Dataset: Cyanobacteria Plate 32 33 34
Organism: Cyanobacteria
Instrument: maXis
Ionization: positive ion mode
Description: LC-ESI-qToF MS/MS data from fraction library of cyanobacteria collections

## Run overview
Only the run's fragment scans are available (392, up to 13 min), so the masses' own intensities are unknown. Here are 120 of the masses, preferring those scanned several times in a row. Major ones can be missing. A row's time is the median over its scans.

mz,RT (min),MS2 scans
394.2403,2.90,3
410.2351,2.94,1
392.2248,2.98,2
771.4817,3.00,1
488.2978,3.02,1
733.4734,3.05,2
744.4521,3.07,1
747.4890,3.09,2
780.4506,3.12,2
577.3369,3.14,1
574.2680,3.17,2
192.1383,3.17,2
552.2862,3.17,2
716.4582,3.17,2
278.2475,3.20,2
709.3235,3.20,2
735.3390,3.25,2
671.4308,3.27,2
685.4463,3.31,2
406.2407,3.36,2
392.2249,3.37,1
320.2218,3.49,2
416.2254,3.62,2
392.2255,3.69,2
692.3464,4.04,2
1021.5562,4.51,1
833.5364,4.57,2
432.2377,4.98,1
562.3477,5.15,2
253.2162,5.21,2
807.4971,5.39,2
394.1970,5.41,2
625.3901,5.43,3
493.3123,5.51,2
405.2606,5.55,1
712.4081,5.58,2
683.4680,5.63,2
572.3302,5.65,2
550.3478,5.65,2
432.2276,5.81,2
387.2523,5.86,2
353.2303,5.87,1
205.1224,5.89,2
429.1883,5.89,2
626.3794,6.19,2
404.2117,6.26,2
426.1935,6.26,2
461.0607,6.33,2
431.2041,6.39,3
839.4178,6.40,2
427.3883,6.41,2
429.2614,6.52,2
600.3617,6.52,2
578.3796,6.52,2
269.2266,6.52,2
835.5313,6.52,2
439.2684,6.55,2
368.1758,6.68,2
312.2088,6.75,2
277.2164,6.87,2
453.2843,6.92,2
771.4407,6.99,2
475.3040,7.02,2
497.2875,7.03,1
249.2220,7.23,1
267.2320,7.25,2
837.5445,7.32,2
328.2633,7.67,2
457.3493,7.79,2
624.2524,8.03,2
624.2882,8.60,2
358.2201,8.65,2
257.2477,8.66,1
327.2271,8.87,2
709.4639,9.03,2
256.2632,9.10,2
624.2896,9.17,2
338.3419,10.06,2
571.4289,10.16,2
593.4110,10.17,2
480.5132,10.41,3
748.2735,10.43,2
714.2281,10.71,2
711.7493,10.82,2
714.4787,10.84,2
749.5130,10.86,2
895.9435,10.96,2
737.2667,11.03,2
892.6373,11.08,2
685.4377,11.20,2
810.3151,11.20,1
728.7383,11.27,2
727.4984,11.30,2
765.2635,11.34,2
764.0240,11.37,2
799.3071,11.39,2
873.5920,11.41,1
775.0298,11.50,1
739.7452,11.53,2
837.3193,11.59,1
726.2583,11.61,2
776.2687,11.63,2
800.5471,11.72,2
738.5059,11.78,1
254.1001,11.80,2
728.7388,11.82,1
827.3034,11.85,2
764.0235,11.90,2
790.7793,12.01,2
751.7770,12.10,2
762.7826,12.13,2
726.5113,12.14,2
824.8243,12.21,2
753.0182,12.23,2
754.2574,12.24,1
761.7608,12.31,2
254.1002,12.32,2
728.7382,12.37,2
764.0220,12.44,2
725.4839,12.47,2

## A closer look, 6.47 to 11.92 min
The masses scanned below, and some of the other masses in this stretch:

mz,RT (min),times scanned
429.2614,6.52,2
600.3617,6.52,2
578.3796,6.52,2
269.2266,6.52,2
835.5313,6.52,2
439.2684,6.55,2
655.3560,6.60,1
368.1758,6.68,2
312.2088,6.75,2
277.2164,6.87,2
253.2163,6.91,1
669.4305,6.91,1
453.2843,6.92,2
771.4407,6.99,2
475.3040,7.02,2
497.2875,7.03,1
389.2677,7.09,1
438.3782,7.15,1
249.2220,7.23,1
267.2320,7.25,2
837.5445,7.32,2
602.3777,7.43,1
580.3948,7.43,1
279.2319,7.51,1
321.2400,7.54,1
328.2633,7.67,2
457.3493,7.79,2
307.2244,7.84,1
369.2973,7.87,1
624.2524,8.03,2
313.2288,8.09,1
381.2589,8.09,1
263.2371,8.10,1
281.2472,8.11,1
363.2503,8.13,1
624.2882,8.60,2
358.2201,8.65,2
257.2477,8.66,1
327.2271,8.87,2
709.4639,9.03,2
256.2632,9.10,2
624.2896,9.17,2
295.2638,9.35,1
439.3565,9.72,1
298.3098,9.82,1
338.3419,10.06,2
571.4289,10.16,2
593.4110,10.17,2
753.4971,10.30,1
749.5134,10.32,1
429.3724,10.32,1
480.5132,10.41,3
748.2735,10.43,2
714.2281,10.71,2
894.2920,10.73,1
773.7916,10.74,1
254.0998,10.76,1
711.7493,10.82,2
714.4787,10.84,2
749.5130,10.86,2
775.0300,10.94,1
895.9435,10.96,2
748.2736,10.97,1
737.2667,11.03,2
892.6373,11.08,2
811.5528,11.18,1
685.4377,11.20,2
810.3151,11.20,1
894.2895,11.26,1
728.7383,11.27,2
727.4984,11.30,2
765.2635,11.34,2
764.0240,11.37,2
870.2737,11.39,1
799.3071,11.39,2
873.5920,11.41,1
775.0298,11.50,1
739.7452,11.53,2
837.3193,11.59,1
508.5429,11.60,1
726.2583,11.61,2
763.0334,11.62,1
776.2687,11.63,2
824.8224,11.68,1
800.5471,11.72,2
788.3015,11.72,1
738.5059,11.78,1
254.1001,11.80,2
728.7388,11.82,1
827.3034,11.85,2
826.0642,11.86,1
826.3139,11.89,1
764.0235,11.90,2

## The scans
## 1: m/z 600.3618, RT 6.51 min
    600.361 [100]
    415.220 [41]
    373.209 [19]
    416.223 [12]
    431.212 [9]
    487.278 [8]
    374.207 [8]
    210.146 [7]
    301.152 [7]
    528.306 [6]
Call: Tentative composition C31H51N3NaO7+. This ion alone may not settle the call. (p = 0.87).
Peak assignments:
  301.152: C15H22N2NaO3+
  373.209: C19H30N2NaO4+
  600.361: precursor

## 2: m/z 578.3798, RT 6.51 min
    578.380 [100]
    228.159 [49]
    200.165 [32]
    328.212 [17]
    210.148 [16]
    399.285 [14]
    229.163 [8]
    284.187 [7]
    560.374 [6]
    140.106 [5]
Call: Tentative composition C31H52N3O7+. (p = 0.88).
Peak assignments:
  140.106: C8H14NO+
  200.165: C11H22NO2+
  210.148: C12H20NO2+
  228.159: C12H22NO3+
  328.212: C17H30NO5+
  399.285: C21H39N2O5+
  578.380: precursor

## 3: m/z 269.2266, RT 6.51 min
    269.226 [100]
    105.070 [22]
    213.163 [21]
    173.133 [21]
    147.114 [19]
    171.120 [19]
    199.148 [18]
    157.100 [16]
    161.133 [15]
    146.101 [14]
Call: Composition C20H29+; not identified further. A better scan would help confirm this. (p = 0.98).
Peak assignments:
  105.070: C8H9+
  157.100: C12H13+
  161.133: C12H17+
  173.133: C13H17+ (C7H12 lost)
  199.148: C15H19+ (C5H10 lost)
  213.163: C16H21+ (C4H8 lost)
  269.226: precursor

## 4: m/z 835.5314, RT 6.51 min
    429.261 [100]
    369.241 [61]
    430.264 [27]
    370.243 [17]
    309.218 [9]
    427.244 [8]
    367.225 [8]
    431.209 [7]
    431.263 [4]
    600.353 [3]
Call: Tentative composition C48H76NaO10+. (p = 0.81).
Peak assignments:
  309.218: C20H30NaO+

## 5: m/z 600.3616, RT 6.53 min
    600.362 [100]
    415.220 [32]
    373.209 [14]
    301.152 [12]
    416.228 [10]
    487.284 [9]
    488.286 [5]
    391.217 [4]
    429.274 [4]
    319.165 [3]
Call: Tentative composition C31H51N3NaO7+. This ion alone may not settle the call. (p = 0.87).
Peak assignments:
  301.152: C15H22N2NaO3+
  373.209: C19H30N2NaO4+
  600.362: precursor

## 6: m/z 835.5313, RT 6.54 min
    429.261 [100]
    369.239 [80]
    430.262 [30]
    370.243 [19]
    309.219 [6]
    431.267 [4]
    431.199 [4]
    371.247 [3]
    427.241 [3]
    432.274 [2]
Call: Tentative composition C48H76NaO10+. (p = 0.81).
Peak assignments:
  309.219: C20H30NaO+
  369.239: C22H34NaO3+

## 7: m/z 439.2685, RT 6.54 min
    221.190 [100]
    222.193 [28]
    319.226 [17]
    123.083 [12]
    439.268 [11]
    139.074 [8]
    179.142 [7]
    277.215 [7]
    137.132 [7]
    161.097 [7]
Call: Tentative composition C24H39O7+. (p = 0.64).
Peak assignments:
  137.132: C10H17+
  179.142: C12H19O+
  221.190: C15H25O+
  277.215: C18H29O2+
  319.226: C20H31O3+
  439.268: precursor

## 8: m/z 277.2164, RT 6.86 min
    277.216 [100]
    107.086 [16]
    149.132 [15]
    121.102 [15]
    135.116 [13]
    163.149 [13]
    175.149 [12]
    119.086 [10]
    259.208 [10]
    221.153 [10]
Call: Composition C18H29O2+; not identified further. A better scan would help confirm this. (p = 0.98).
Peak assignments:
  107.086: C8H11+
  119.086: C9H11+
  121.102: C9H13+
  135.116: C10H15+
  149.132: C11H17+
  163.149: C12H19+
  175.149: C13H19+
  221.153: C14H21O2+ (C4H8 lost)
  277.216: precursor

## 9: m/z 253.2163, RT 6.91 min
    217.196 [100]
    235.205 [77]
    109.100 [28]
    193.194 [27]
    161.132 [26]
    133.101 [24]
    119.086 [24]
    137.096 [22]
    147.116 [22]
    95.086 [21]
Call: Ion C16H29O2+, likely [M+H]+ of C16H28O2; structure open. (p = 0.75).
Peak assignments:
  95.086: C7H11+
  119.086: C9H11+
  133.101: C10H13+
  137.096: C9H13O+
  193.194: C14H25+ (C2H4O2 lost)
  217.196: C16H25+ (2 H2O lost)
  235.205: C16H27O+ (H2O lost)
Ranked candidates for C16H28O2 [M+H]+:
  5-[(Z)-dodec-5-enyl]oxolan-2-one, CCCCCCC=CCCCCC1CCC(=O)O1 (0.27)
  6-[(Z)-undec-4-enyl]oxan-2-one, CCCCCCC=CCCCC1CCCC(=O)O1 (0.04)
  none of these (0.69)

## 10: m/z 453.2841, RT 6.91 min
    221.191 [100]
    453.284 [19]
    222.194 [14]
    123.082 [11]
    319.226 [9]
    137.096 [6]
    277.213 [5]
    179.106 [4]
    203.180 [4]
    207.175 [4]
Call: Tentative composition C25H41O7+. (p = 0.51).
Peak assignments:
  137.096: C9H13O+
  179.106: C11H15O2+
  203.180: C15H23+
  221.191: C15H25O+
  319.226: C20H31O3+
  453.284: precursor

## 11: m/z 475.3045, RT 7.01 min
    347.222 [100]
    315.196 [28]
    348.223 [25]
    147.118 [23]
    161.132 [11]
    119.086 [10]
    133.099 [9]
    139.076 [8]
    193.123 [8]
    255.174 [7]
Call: Low-mass fragments fit 161.132 C12H17+, 147.118 C11H15+, 139.076 C8H11O2+, 119.086 C9H11+. No confident formula. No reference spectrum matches.

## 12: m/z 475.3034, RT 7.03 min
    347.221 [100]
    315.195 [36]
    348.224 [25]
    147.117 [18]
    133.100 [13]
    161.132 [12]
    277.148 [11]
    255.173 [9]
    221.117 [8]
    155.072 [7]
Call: Low-mass fragments fit 161.132 C12H17+, 147.117 C11H15+. No confident formula. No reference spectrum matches.

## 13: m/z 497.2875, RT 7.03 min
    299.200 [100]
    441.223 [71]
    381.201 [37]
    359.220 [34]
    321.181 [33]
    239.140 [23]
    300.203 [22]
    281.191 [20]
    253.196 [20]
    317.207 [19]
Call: Losses from the precursor: C4H8 to 441.223. No confident formula. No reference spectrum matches.

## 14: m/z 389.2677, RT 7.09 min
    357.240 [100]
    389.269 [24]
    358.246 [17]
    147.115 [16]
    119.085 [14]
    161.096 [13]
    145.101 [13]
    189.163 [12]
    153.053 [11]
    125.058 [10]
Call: Ion C24H37O4+, likely [M+H]+ of C24H36O4; structure open. (p = 0.81).
Peak assignments:
  119.085: C9H11+
  145.101: C11H13+
  161.096: C11H13O+
  189.163: C14H21+
  357.240: C23H33O3+ (CH4O lost)
  389.269: precursor

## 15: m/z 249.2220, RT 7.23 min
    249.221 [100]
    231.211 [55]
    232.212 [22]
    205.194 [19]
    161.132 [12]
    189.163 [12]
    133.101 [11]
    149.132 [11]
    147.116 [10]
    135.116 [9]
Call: Composition C17H29O+; not identified further. (p = 1.00).
Peak assignments:
  133.101: C10H13+
  147.116: C11H15+
  149.132: C11H17+
  161.132: C12H17+ (C5H12O lost)
  189.163: C14H21+ (C3H8O lost)
  205.194: C15H25+ (C2H4O lost)
  231.211: C17H27+ (H2O lost)
  249.221: precursor

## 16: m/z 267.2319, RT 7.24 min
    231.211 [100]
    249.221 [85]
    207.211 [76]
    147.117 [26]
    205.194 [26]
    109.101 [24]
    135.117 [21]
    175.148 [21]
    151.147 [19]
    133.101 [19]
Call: Composition C17H31O2+; not identified further. (p = 1.00).
Peak assignments:
  109.101: C8H13+
  133.101: C10H13+
  135.117: C10H15+
  151.147: C11H19+
  205.194: C15H25+ (C2H6O2 lost)
  207.211: C15H27+ (C2H4O2 lost)
  231.211: C17H27+ (2 H2O lost)
  249.221: C17H29O+ (H2O lost)
Ranked candidates for C17H30O2 [M+H]+:
  5-[(E)-tridec-4-enyl]oxolan-2-one, CCCCCCCCC=CCCCC1CCC(=O)O1 (0.29)
  none of these (0.71)

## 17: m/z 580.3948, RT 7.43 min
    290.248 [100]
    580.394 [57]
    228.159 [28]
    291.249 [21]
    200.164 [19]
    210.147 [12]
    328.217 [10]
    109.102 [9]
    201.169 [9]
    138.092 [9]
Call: Low-mass fragments fit 109.102 C8H13+. No confident formula. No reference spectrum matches.

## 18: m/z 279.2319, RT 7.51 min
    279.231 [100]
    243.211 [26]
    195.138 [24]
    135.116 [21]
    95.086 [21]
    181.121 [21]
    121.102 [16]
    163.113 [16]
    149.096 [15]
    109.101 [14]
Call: Composition C18H31O2+; not identified further. (p = 1.00).
Peak assignments:
  95.086: C7H11+
  109.101: C8H13+
  135.116: C10H15+
  149.096: C10H13O+
  195.138: C12H19O2+ (C6H12 lost)
  243.211: C18H27+ (2 H2O lost)
  279.231: precursor

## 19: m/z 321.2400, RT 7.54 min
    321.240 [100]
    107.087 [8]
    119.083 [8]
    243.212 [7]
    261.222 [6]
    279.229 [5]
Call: Tentative composition C18H34NaO3+. (p = 0.68).
Peak assignments:
  243.212: C18H27+
  261.222: C18H29O+
  279.229: C16H32NaO2+ (C2H2O lost)
  321.240: precursor

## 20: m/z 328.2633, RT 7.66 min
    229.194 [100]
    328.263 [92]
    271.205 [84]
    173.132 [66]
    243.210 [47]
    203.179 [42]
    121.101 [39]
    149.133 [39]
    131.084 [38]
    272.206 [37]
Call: Ranked ion formulas (unconfirmed): C22H34NO+, score 0.69. If C22H34NO+: peaks explained: 271.205 C19H27O+, 243.210 C18H27+, 229.194 C17H25+, 203.179 C15H23+, 173.132 C13H17+, 149.133 C11H17+, 121.101 C9H13+. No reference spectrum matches.

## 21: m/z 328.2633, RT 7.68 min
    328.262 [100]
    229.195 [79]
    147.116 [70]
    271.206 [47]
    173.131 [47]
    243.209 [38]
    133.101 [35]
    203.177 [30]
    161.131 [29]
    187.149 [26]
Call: Ranked ion formulas (unconfirmed): C22H34NO+, score 0.68. If C22H34NO+: assigned ions: 271.206 C19H27O+, 243.209 C18H27+, 229.195 C17H25+, 147.116 C11H15+, 133.101 C10H13+. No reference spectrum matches.

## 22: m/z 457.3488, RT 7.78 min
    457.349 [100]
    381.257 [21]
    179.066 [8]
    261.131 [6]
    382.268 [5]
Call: Tentative composition C24H50NaO6+. This ion alone may not settle the call.

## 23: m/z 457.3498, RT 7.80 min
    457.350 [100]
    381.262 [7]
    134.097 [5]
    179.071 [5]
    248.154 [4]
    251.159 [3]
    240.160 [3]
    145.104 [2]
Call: Composition C24H50NaO6+; not identified further. This ion alone may not settle the call.

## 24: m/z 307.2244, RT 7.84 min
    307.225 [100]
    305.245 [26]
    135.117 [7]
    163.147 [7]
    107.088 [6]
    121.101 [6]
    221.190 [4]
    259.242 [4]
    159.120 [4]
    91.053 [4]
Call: No confident formula. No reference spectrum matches.

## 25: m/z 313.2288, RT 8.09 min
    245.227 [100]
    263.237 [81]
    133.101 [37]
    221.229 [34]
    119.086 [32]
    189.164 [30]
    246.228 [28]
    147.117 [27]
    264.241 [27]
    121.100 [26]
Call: Low-mass fragments fit 147.117 C11H15+, 133.101 C10H13+, 121.100 C9H13+, 119.086 C9H11+. No confident formula. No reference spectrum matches.

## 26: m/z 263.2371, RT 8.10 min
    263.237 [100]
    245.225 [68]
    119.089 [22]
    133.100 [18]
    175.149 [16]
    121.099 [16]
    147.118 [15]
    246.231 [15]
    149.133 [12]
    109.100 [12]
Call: Composition C18H31O+; not identified further. This ion alone may not settle the call. (p = 0.96).
Peak assignments:
  109.100: C8H13+
  133.100: C10H13+
  149.133: C11H17+
  245.225: C18H29+ (H2O lost)
  263.237: precursor

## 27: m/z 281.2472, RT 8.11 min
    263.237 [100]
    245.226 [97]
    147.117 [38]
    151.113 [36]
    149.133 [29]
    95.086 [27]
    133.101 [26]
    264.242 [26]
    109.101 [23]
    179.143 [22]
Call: Composition C18H33O2+; not identified further. (p = 0.99).
Peak assignments:
  95.086: C7H11+
  109.101: C8H13+
  133.101: C10H13+
  147.117: C11H15+
  149.133: C11H17+
  179.143: C12H19O+
  245.226: C18H29+ (2 H2O lost)
  263.237: C18H31O+ (H2O lost)

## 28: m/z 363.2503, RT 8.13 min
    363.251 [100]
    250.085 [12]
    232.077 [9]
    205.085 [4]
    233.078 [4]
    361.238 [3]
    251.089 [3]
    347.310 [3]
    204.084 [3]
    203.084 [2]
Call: Tentative composition C20H36NaO4+. A better scan would help confirm this.

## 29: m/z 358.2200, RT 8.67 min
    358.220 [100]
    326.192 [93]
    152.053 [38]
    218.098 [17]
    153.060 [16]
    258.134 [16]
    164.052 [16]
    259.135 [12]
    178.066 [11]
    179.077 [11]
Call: Ion C22H32NOS+, likely [M+H]+ of C22H31NOS; structure open. (p = 0.78).
Peak assignments:
  152.053: C8H10NS+
  153.060: C8H11NS+•
  164.052: C9H10NS+
  178.066: C13H8N+
  179.077: C10H13NS+•
  218.098: C13H16NS+
  326.192: C21H28NS+ (CH4O lost)
  358.220: precursor
Ranked candidates for C22H31NOS [M+H]+:
  C=CCC(CCC=CC=CCCC=Cc1csc(C2CC2C)n1)OC (in silico) (0.11)
  C=CCC(O)CCC(C)=CC=CCCC=Cc1csc(C2CC2C)n1 (0.10)
  none of these (0.79)

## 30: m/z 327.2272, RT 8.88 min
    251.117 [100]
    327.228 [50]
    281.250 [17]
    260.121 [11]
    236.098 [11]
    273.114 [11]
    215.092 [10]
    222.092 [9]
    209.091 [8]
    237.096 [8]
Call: Tentative composition C20H32NaO2+. A better scan would help confirm this. Much of the strong signal is not assigned to this ion.

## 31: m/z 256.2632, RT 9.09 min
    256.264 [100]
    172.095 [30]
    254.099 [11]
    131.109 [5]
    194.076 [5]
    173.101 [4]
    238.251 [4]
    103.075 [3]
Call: Tentative composition C16H34NO+.

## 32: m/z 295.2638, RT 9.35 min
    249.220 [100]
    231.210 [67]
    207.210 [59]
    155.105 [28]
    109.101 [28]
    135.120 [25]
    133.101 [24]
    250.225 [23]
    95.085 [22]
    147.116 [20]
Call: A weak lead: FA 17:2 ethyl ester, C19H34O2, [M+H]+. (p = 0.62).
Peak assignments:
  95.085: C7H11+
  109.101: C8H13+
  133.101: C10H13+
  147.116: C11H15+
  207.210: C15H27+ (C4H8O2 lost)
  231.210: C17H27+
  249.220: C17H29O+ (C2H6O lost)

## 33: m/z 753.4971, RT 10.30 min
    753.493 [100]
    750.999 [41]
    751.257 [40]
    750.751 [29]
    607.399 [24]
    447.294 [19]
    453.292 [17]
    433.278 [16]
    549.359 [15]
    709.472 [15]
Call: Tentative composition C38H74O12P+. A better scan would help confirm this.

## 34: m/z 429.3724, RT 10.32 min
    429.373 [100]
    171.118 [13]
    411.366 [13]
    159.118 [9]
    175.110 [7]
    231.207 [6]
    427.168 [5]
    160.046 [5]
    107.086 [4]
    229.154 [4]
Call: Composition C29H49O2+; not identified further.

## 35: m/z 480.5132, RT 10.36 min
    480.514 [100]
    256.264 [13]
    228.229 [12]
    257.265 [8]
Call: Tentative composition C32H66NO+. A better scan would help confirm this.

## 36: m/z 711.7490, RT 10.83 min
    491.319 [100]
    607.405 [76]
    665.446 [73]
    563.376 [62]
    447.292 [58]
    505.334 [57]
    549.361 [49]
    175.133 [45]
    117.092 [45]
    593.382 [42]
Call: Low-mass fragments fit 117.092 C6H13O2+. No confident formula. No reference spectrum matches.

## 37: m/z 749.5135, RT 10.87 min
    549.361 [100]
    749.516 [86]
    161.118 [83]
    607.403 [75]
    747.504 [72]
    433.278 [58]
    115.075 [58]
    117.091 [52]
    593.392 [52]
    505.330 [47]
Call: Low-mass fragments fit 117.091 C6H13O2+. No confident formula. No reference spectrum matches.

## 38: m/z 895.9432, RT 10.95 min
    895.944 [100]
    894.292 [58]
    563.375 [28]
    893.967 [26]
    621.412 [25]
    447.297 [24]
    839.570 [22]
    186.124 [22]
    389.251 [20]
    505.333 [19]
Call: No confident formula. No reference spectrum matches.

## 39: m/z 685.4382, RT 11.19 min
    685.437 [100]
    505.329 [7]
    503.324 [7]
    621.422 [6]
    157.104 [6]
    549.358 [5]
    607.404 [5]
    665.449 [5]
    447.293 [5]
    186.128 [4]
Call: Composition C42H63NaO4P+; not identified further. This ion alone may not settle the call.

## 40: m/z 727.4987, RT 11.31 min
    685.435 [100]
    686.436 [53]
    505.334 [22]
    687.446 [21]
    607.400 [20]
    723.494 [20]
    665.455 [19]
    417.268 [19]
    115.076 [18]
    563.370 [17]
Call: Low-mass fragments fit 115.076 C6H11O2+. No confident formula. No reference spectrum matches.

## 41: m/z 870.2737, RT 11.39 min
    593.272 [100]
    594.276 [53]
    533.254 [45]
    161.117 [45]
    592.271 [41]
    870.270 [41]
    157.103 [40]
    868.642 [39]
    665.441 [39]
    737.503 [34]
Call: No confident formula. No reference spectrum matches.

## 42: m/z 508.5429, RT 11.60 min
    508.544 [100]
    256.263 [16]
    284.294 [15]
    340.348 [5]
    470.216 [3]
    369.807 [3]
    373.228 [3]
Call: Tentative composition C34H70NO+. (p = 0.60).
Peak assignments:
  256.263: C16H34NO+
  284.294: C18H38NO+
  508.544: precursor
Ranked candidates for C34H69NO [M+H]+:
  N-octadecylhexadecanamide, CCCCCCCCCCCCCCCCCCNC(=O)CCCCCCCCCCCCCCC (0.43)
  N-hexadecyloctadecanamide, CCCCCCCCCCCCCCCCCC(=O)NCCCCCCCCCCCCCCCC (0.04)
  none of these (0.53)

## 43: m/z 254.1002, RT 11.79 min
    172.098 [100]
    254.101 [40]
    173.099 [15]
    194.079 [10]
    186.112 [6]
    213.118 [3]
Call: Tentative composition C10H17NNaO5+. A better scan would help confirm this.

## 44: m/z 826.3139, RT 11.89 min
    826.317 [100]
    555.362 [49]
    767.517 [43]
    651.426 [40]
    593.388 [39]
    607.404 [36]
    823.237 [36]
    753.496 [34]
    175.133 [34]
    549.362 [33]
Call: Tentative composition C38H52NO19+. Much of the strong signal is not assigned to this ion.

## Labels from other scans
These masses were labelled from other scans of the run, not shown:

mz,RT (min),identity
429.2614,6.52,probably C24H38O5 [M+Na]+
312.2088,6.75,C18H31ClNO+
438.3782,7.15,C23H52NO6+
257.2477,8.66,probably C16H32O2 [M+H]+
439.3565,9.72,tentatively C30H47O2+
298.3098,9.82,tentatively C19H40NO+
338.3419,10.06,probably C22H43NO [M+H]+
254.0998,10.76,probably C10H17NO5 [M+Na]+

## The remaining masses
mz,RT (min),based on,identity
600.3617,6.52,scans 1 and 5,tentatively C31H51N3NaO7+
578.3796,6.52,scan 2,tentatively C31H52N3O7+
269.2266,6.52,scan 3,probably C20H29+
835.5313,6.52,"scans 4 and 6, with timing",probably [2M+Na]+ of the molecule that gives 429.2614 (C24H38O5)
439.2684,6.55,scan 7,tentatively C24H39O7+
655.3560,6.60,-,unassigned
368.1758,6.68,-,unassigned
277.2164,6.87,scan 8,probably C18H29O2+
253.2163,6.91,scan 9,probably C16H28O2 [M+H]+
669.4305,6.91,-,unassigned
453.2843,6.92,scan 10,tentatively C25H41O7+
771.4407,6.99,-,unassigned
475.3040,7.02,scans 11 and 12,unassigned
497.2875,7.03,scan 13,unassigned
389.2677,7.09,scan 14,probably C24H36O4 [M+H]+
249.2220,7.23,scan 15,C17H29O+
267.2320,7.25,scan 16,C17H31O2+
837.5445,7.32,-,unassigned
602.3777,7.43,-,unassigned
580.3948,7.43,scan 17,unassigned
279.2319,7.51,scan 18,C18H31O2+
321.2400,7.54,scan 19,tentatively C18H34NaO3+
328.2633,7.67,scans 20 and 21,unassigned
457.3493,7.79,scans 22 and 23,tentatively C24H50NaO6+
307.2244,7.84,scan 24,unassigned
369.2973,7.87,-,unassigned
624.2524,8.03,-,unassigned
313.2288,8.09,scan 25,unassigned
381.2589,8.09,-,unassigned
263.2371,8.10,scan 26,probably C18H31O+
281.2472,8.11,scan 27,C18H33O2+
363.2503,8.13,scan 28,tentatively C20H36NaO4+
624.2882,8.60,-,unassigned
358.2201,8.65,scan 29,probably C22H31NOS [M+H]+
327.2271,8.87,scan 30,tentatively C20H32NaO2+ (the spectrum may be mixed)
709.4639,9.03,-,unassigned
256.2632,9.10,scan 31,tentatively C16H34NO+
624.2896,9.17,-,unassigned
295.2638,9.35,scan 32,"tentatively FA 17:2 ethyl ester, C19H34O2 [M+H]+"
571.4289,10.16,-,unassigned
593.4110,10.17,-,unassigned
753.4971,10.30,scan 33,tentatively C38H74O12P+
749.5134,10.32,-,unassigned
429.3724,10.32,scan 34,probably C29H49O2+
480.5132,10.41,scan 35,tentatively C32H66NO+
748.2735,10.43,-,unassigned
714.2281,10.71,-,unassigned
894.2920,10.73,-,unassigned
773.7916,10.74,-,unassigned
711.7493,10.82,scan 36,unassigned
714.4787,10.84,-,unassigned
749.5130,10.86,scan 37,unassigned
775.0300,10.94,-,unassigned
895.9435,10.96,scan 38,unassigned
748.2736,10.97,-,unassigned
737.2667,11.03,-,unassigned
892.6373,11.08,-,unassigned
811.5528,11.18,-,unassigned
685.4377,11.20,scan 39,probably C42H63NaO4P+
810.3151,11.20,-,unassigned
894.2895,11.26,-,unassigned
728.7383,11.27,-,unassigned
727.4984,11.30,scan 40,unassigned
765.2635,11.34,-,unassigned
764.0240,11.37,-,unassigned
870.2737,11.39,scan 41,unassigned
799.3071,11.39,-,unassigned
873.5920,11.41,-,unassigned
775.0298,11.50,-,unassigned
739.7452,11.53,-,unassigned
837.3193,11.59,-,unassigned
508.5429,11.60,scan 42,tentatively C34H70NO+
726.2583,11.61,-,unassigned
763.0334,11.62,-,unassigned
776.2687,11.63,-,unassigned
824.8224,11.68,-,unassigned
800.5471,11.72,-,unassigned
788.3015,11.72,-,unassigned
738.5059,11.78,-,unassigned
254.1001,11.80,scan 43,tentatively C10H17NNaO5+
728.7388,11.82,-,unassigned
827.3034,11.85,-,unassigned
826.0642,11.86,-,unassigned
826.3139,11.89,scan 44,tentatively C38H52NO19+ (the spectrum may be mixed)
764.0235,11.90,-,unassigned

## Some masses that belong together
- At 6.52 min, 2 masses probably come from one molecule, C24H38O5: 429.2614 [M+Na]+ and 835.5313 [2M+Na]+.